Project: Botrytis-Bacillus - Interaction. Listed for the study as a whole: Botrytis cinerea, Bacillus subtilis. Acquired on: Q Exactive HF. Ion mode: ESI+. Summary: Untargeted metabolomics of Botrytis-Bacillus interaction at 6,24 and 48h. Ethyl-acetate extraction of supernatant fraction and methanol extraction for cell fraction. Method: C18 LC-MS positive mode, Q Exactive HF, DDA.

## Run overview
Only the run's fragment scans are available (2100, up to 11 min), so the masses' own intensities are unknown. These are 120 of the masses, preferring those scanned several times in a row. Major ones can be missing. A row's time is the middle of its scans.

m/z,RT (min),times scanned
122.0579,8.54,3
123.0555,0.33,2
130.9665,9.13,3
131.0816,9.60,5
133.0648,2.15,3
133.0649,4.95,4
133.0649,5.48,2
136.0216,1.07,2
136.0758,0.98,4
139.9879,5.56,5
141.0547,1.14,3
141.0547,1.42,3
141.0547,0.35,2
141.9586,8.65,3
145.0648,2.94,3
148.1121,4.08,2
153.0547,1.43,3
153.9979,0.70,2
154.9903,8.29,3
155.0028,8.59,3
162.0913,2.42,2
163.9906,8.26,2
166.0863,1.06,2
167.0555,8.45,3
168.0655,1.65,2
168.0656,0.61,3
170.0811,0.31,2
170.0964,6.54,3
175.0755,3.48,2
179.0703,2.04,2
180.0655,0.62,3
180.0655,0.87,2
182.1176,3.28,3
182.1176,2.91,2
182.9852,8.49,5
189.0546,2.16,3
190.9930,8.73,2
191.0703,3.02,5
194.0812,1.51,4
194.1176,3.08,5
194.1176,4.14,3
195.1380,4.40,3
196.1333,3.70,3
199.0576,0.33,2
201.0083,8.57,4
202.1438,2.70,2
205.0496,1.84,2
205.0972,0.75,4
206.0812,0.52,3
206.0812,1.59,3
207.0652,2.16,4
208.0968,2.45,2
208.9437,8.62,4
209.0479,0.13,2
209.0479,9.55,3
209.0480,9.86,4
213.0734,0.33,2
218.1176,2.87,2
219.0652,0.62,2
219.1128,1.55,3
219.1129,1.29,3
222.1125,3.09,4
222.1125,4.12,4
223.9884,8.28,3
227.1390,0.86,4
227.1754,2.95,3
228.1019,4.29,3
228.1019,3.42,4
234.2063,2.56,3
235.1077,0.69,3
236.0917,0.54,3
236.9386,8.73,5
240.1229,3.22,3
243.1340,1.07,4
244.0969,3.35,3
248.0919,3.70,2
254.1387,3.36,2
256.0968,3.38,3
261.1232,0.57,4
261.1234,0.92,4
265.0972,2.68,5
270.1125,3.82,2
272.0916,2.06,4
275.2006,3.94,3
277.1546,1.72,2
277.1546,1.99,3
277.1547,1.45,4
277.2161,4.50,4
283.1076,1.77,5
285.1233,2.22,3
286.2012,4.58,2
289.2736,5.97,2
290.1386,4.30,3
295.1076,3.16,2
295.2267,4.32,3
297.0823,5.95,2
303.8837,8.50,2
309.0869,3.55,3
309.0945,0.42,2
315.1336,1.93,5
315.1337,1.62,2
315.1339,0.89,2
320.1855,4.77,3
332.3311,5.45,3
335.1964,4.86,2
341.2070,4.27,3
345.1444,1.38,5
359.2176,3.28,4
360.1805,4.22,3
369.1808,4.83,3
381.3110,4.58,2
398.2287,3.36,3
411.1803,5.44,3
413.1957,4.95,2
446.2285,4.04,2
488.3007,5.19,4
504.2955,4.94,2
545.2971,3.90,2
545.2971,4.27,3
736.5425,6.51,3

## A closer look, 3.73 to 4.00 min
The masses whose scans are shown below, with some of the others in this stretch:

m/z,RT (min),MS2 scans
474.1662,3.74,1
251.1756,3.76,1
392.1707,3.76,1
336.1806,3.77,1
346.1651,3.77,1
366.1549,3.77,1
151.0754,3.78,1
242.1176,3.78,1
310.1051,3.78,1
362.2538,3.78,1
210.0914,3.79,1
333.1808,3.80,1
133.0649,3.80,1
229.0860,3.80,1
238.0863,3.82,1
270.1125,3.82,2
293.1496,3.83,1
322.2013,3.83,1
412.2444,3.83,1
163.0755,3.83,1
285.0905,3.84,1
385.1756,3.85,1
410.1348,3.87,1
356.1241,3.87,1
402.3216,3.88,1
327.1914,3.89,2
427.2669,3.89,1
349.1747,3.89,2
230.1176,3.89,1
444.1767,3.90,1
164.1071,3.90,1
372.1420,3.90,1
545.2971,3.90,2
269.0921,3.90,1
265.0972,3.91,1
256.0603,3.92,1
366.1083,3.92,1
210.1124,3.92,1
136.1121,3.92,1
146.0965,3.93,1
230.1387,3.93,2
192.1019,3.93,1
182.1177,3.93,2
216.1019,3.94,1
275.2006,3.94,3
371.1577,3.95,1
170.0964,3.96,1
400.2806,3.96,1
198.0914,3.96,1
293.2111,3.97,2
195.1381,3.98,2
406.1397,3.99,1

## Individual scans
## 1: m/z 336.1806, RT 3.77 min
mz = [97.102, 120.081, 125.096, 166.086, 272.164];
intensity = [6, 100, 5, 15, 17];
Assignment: Peaks explained: 272.164 C17H22NO2+, 166.086 C9H12NO2+, 120.081 C8H10N+, 97.102 C7H13+. Likely formula C18H25NO5 ([M+H]+, ion C18H26NO5+). Likely class: Carboxylic acids and derivatives.
Possible structures for C18H25NO5 [M+H]+ (probability): 9-[[(1S)-1-carboxy-2-phenylethyl]amino]-9-oxononanoic acid, O=C(O)CCCCCCCC(=O)NC(Cc1ccccc1)C(=O)O (in silico) 0.21; none of these 0.79

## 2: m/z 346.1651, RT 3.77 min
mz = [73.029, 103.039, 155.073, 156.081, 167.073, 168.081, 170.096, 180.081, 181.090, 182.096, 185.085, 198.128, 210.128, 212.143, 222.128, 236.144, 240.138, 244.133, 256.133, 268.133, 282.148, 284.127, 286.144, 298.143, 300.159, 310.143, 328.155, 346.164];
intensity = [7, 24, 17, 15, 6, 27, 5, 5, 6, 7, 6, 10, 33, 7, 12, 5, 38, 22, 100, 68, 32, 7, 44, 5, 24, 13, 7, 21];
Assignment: Assigned ions: 286.144 C17H20NO3+, 268.133 C17H18NO2+, 256.133 C16H18NO2+, 240.138 C16H18NO+. Likely formula C19H23NO5 ([M+H]+, ion C19H24NO5+).

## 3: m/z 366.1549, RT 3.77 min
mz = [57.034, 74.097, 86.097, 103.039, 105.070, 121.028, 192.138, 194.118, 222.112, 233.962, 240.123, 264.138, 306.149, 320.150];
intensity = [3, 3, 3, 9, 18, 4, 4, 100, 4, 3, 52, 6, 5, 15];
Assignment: Peaks explained: 320.150 C17H22NO5+, 240.123 C12H18NO4+, 194.118 C11H16NO2+, 105.070 C8H9+. Likely formula C18H23NO7 ([M+H]+, ion C18H24NO7+). Likely class: Carboxylic acids and derivatives.

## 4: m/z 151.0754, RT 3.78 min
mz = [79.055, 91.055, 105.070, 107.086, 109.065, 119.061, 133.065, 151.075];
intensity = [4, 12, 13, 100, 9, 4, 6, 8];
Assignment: Assigned ions: 107.086 C8H11+, 105.070 C8H9+. Likely formula C9H10O2 ([M+H]+, ion C9H11O2+). Likely class: Benzene and substituted derivatives.
Possible structures for C9H10O2 [M+H]+ (probability): 3,4-Dimethylbenzoic acid, Cc1ccc(C(=O)O)cc1C 0.23; Hydrocinnamic acid, O=C(O)CCc1ccccc1 0.09; 3,5-dimethylbenzoic acid, Cc1cc(C)cc(C(=O)O)c1 0.08; 2,3-dimethylbenzoic acid, Cc1cccc(C(=O)O)c1C 0.07; 2,4-dimethylbenzoic acid, Cc1ccc(C(=O)O)c(C)c1 0.05; none of these 0.48

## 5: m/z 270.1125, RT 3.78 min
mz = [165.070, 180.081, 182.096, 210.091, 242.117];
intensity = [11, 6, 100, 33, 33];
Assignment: Peaks explained: 242.117 C15H16NO2+, 210.091 C14H12NO+, 182.096 C13H12N+, 165.070 C13H9+. Likely formula C16H15NO3 ([M+H]+, ion C16H16NO3+).

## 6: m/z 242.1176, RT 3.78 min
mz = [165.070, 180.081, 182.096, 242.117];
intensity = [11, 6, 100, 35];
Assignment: Fragments: 182.096 C13H12N+, 165.070 C13H9+. Likely formula C15H15NO2 ([M+H]+, ion C15H16NO2+).

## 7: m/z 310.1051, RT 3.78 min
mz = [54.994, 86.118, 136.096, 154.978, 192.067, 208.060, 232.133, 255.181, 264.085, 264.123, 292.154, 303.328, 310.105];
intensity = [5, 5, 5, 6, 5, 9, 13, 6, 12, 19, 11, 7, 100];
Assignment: Ion formula C16H17NNaO4+; adduct and structure open. This ion alone may not settle the call.

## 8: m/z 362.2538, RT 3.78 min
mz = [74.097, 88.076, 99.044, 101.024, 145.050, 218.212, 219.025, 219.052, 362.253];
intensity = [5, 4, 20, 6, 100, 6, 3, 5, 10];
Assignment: Assigned product ions: 218.212 C12H28NO2+, 145.050 C6H9O4+, 101.024 C4H5O3+, 99.044 C5H7O2+, 88.076 C4H10NO+, 74.097 C4H12N+. Tentative composition C18H36NO6+.

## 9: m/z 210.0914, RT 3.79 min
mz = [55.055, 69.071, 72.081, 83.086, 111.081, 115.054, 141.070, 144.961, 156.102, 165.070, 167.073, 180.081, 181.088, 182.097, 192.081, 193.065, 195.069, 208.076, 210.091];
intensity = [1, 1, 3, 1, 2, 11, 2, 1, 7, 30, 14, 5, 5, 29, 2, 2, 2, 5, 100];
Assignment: Peaks explained: 192.081 C14H10N+, 182.097 C13H12N+, 180.081 C13H10N+, 165.070 C13H9+, 141.070 C11H9+, 115.054 C9H7+. Ion formula C14H12NO+; adduct and structure open.

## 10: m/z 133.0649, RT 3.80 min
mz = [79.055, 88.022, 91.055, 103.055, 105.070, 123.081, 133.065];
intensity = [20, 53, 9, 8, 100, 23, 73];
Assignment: Comes out with scan 4, and the two masses fit one molecule, C9H10O2, as [M+H]+ there and [M+H-H2O]+ here. That would make the ion C9H9O+.

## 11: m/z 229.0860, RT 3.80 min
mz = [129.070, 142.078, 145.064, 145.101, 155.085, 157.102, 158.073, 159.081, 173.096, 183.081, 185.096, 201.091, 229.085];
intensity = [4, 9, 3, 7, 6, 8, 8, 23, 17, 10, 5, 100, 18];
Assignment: Fragments: 201.091 C13H13O2+, 183.081 C13H11O+, 173.096 C12H13O+, 159.081 C11H11O+, 157.102 C12H13+, 145.101 C11H13+. Ion formula C14H13O3+; adduct and structure open.
Possible structures (probability): trioxsalen, Cc1cc2cc3c(C)cc(=O)oc3c(C)c2o1 as [M+H]+ 0.27; CC12CCCC(C=O)=C1C(=O)OC2c1ccoc1 as [M+H-H2O]+ 0.08; Cc1c2c(cc3c1C(=O)C(C)(O)C3)COC(=O)C2 as [M+H-H2O]+ 0.06; Cc1c2c(cc3c1C(=O)C(C)(O)C3)C(=O)OCC2 as [M+H-H2O]+ 0.04; none of these 0.55

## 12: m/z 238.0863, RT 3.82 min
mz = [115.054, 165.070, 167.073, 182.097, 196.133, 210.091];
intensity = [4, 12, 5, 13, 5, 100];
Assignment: Peaks explained: 210.091 C14H12NO+, 182.097 C13H12N+, 165.070 C13H9+, 115.054 C9H7+. Ion formula C15H12NO2+; adduct and structure open.

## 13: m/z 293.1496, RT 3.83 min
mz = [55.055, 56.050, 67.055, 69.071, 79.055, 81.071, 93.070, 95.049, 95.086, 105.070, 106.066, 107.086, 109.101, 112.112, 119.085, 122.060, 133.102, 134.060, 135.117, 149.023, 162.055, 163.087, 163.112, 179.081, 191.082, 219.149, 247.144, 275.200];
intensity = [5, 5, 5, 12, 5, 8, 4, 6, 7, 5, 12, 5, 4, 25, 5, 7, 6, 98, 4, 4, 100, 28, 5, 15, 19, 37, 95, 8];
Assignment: Fragment formulas: 162.055 C9H8NO2+, 134.060 C8H8NO+. Likely formula C15H20N2O4 ([M+H]+, ion C15H21N2O4+). Likely class: Carboxylic acids and derivatives.

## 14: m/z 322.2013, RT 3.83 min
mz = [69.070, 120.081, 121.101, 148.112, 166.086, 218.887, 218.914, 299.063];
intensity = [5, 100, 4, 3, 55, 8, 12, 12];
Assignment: Assigned ions: 166.086 C9H12NO2+, 120.081 C8H10N+. Likely formula C18H27NO4 ([M+H]+, ion C18H28NO4+). Likely class: Carboxylic acids and derivatives.

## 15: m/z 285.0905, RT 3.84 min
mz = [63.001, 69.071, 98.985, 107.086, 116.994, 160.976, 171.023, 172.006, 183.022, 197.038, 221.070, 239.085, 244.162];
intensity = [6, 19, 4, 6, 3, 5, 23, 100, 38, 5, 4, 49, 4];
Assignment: Likely formula C12H16N2O4S ([M+H]+, ion C12H17N2O4S+). Likely class: Carboxylic acids and derivatives.

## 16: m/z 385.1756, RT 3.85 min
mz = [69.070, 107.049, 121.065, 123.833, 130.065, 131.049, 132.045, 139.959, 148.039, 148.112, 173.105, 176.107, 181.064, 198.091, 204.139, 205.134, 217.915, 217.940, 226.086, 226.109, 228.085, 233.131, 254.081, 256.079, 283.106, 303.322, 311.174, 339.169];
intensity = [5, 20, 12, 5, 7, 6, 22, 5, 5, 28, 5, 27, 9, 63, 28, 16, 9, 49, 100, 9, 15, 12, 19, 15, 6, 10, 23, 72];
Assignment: Fragments: 226.086 C14H12NO2+, 204.139 C13H18NO+, 198.091 C13H12NO+, 148.112 C10H14N+. Likely formula C21H24N2O5 ([M+H]+, ion C21H25N2O5+).

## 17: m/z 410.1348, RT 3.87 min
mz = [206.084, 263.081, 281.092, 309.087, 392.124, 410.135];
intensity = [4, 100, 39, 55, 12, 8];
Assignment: Fragments: 392.124 C21H18N3O5+, 309.087 C17H13N2O4+, 281.092 C16H13N2O3+, 263.081 C16H11N2O2+. Likely formula C21H19N3O6 ([M+H]+, ion C21H20N3O6+).
Possible structures for C21H19N3O6 [M+H]+ (probability): CC(O)C(NC(=O)c1cc2c([nH]c3ccccc32)c(-c2ccc(CO)o2)n1)C(=O)O (in silico) 0.16; none of these 0.84

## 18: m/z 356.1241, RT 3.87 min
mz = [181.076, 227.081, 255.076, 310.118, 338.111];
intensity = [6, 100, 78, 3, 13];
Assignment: Fragment formulas: 255.076 C14H11N2O3+, 227.081 C13H11N2O2+, 181.076 C12H9N2+. Likely formula C18H17N3O5 ([M+H]+, ion C18H18N3O5+).
Possible structures for C18H17N3O5 [M+H]+ (probability): CC(=O)c1nc(C(=O)NC(C(=O)O)C(C)O)cc2c1[nH]c1ccccc12 (in silico) 0.21; none of these 0.79

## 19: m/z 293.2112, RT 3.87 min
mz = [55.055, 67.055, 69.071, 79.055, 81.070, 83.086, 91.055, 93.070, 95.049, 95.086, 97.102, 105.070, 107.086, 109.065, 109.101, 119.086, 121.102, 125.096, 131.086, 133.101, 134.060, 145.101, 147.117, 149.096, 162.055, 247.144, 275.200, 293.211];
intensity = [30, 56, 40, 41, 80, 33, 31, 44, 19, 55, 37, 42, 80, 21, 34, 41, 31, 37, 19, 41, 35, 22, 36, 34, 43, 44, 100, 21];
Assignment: Assigned product ions: 275.200 C18H27O2+, 107.086 C8H11+, 95.086 C7H11+, 93.070 C7H9+, 81.070 C6H9+, 67.055 C5H7+. Ion formula C18H29O3+; adduct and structure open. Likely class: Fatty Acyls.

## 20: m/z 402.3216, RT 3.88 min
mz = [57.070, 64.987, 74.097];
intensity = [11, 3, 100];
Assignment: Peaks explained: 74.097 C4H12N+, 57.070 C4H9+. Tentative composition C22H44NO5+.

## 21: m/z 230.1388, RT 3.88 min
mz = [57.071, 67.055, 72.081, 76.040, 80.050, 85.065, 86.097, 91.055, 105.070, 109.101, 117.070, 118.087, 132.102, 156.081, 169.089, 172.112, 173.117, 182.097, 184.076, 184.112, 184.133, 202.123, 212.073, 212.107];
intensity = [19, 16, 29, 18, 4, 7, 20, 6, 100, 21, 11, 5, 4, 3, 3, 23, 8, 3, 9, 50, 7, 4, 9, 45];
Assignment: Fragments: 109.101 C8H13+, 105.070 C8H9+, 72.081 C4H10N+. Likely formula C11H19NO4 ([M+H]+, ion C11H20NO4+). Likely class: Carboxylic acids and derivatives.

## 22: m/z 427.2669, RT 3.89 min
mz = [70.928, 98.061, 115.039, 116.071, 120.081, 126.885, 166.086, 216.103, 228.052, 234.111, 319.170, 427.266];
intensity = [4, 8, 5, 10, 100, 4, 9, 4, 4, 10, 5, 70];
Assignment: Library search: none. Formula: undetermined. Low-mass fragments fit 120.081 C8H10N+, 116.071 C5H10NO2+, 115.039 C5H7O3+, 98.061 C5H8NO+.

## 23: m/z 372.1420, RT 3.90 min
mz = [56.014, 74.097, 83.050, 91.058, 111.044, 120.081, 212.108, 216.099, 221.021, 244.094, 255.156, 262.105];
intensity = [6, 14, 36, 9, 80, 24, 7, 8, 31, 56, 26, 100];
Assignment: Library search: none. Formula: undetermined. Low-mass fragments fit 120.081 C8H10N+, 111.044 C6H7O2+.

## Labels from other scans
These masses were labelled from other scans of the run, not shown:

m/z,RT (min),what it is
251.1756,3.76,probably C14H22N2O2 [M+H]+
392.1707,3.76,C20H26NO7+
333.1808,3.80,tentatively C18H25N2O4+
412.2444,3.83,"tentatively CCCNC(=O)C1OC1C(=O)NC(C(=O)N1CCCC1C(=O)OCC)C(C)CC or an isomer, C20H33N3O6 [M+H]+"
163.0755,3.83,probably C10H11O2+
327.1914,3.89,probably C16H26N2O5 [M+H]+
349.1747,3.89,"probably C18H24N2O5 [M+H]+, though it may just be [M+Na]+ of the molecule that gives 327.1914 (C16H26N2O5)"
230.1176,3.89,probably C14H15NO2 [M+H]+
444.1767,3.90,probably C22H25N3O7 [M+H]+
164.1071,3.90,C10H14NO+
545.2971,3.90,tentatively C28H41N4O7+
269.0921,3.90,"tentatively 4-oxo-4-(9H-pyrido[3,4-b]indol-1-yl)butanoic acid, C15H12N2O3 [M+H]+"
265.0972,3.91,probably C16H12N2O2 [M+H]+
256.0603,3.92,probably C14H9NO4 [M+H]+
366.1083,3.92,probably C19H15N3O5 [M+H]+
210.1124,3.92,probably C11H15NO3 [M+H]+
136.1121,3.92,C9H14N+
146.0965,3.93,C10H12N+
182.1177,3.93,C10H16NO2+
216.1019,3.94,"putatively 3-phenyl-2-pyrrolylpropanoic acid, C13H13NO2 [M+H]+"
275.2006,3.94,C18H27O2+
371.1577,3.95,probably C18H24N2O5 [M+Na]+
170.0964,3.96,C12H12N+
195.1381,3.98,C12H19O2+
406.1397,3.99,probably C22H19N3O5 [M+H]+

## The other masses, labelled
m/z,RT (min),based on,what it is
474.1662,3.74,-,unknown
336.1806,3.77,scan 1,probably C18H25NO5 [M+H]+
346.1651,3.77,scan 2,probably C19H23NO5 [M+H]+
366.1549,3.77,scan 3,probably C18H23NO7 [M+H]+
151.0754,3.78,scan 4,probably C9H10O2 [M+H]+
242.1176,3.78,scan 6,probably C15H15NO2 [M+H]+
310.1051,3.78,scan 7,probably C16H17NNaO4+
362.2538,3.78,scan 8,tentatively C18H36NO6+
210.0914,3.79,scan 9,C14H12NO+
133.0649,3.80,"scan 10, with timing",probably [M+H-H2O]+ of the molecule that gives 151.0754 (C9H10O2)
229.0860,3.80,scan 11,C14H13O3+
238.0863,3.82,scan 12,C15H12NO2+
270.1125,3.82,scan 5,probably C16H15NO3 [M+H]+
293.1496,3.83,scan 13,probably C15H20N2O4 [M+H]+
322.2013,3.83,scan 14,probably C18H27NO4 [M+H]+
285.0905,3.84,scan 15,probably C12H16N2O4S [M+H]+
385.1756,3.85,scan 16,probably C21H24N2O5 [M+H]+
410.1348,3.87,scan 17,probably C21H19N3O6 [M+H]+
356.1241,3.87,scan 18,probably C18H17N3O5 [M+H]+
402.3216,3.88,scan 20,tentatively C22H44NO5+
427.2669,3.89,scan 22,unknown
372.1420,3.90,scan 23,unknown
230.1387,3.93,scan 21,probably C11H19NO4 [M+H]+
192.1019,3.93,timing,probably [M+H-H2O]+ of the molecule that gives 210.1124 (C11H15NO3)
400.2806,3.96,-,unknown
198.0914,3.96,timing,probably [M+H-H2O]+ of the molecule that gives 216.1019 (putatively 3-phenyl-2-pyrrolylpropanoic acid)
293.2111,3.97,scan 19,C18H29O3+

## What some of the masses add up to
- At 3.78 min, 2 masses probably come from one molecule, C9H10O2: 151.0754 [M+H]+ and 133.0649 [M+H-H2O]+.
- At 3.92 min, 2 masses probably come from one molecule, C11H15NO3: 210.1124 [M+H]+ and 192.1019 [M+H-H2O]+.
- At 3.94 min, 2 masses probably come from one molecule, putatively 3-phenyl-2-pyrrolylpropanoic acid (C13H13NO2): 216.1019 [M+H]+ and 198.0914 [M+H-H2O]+.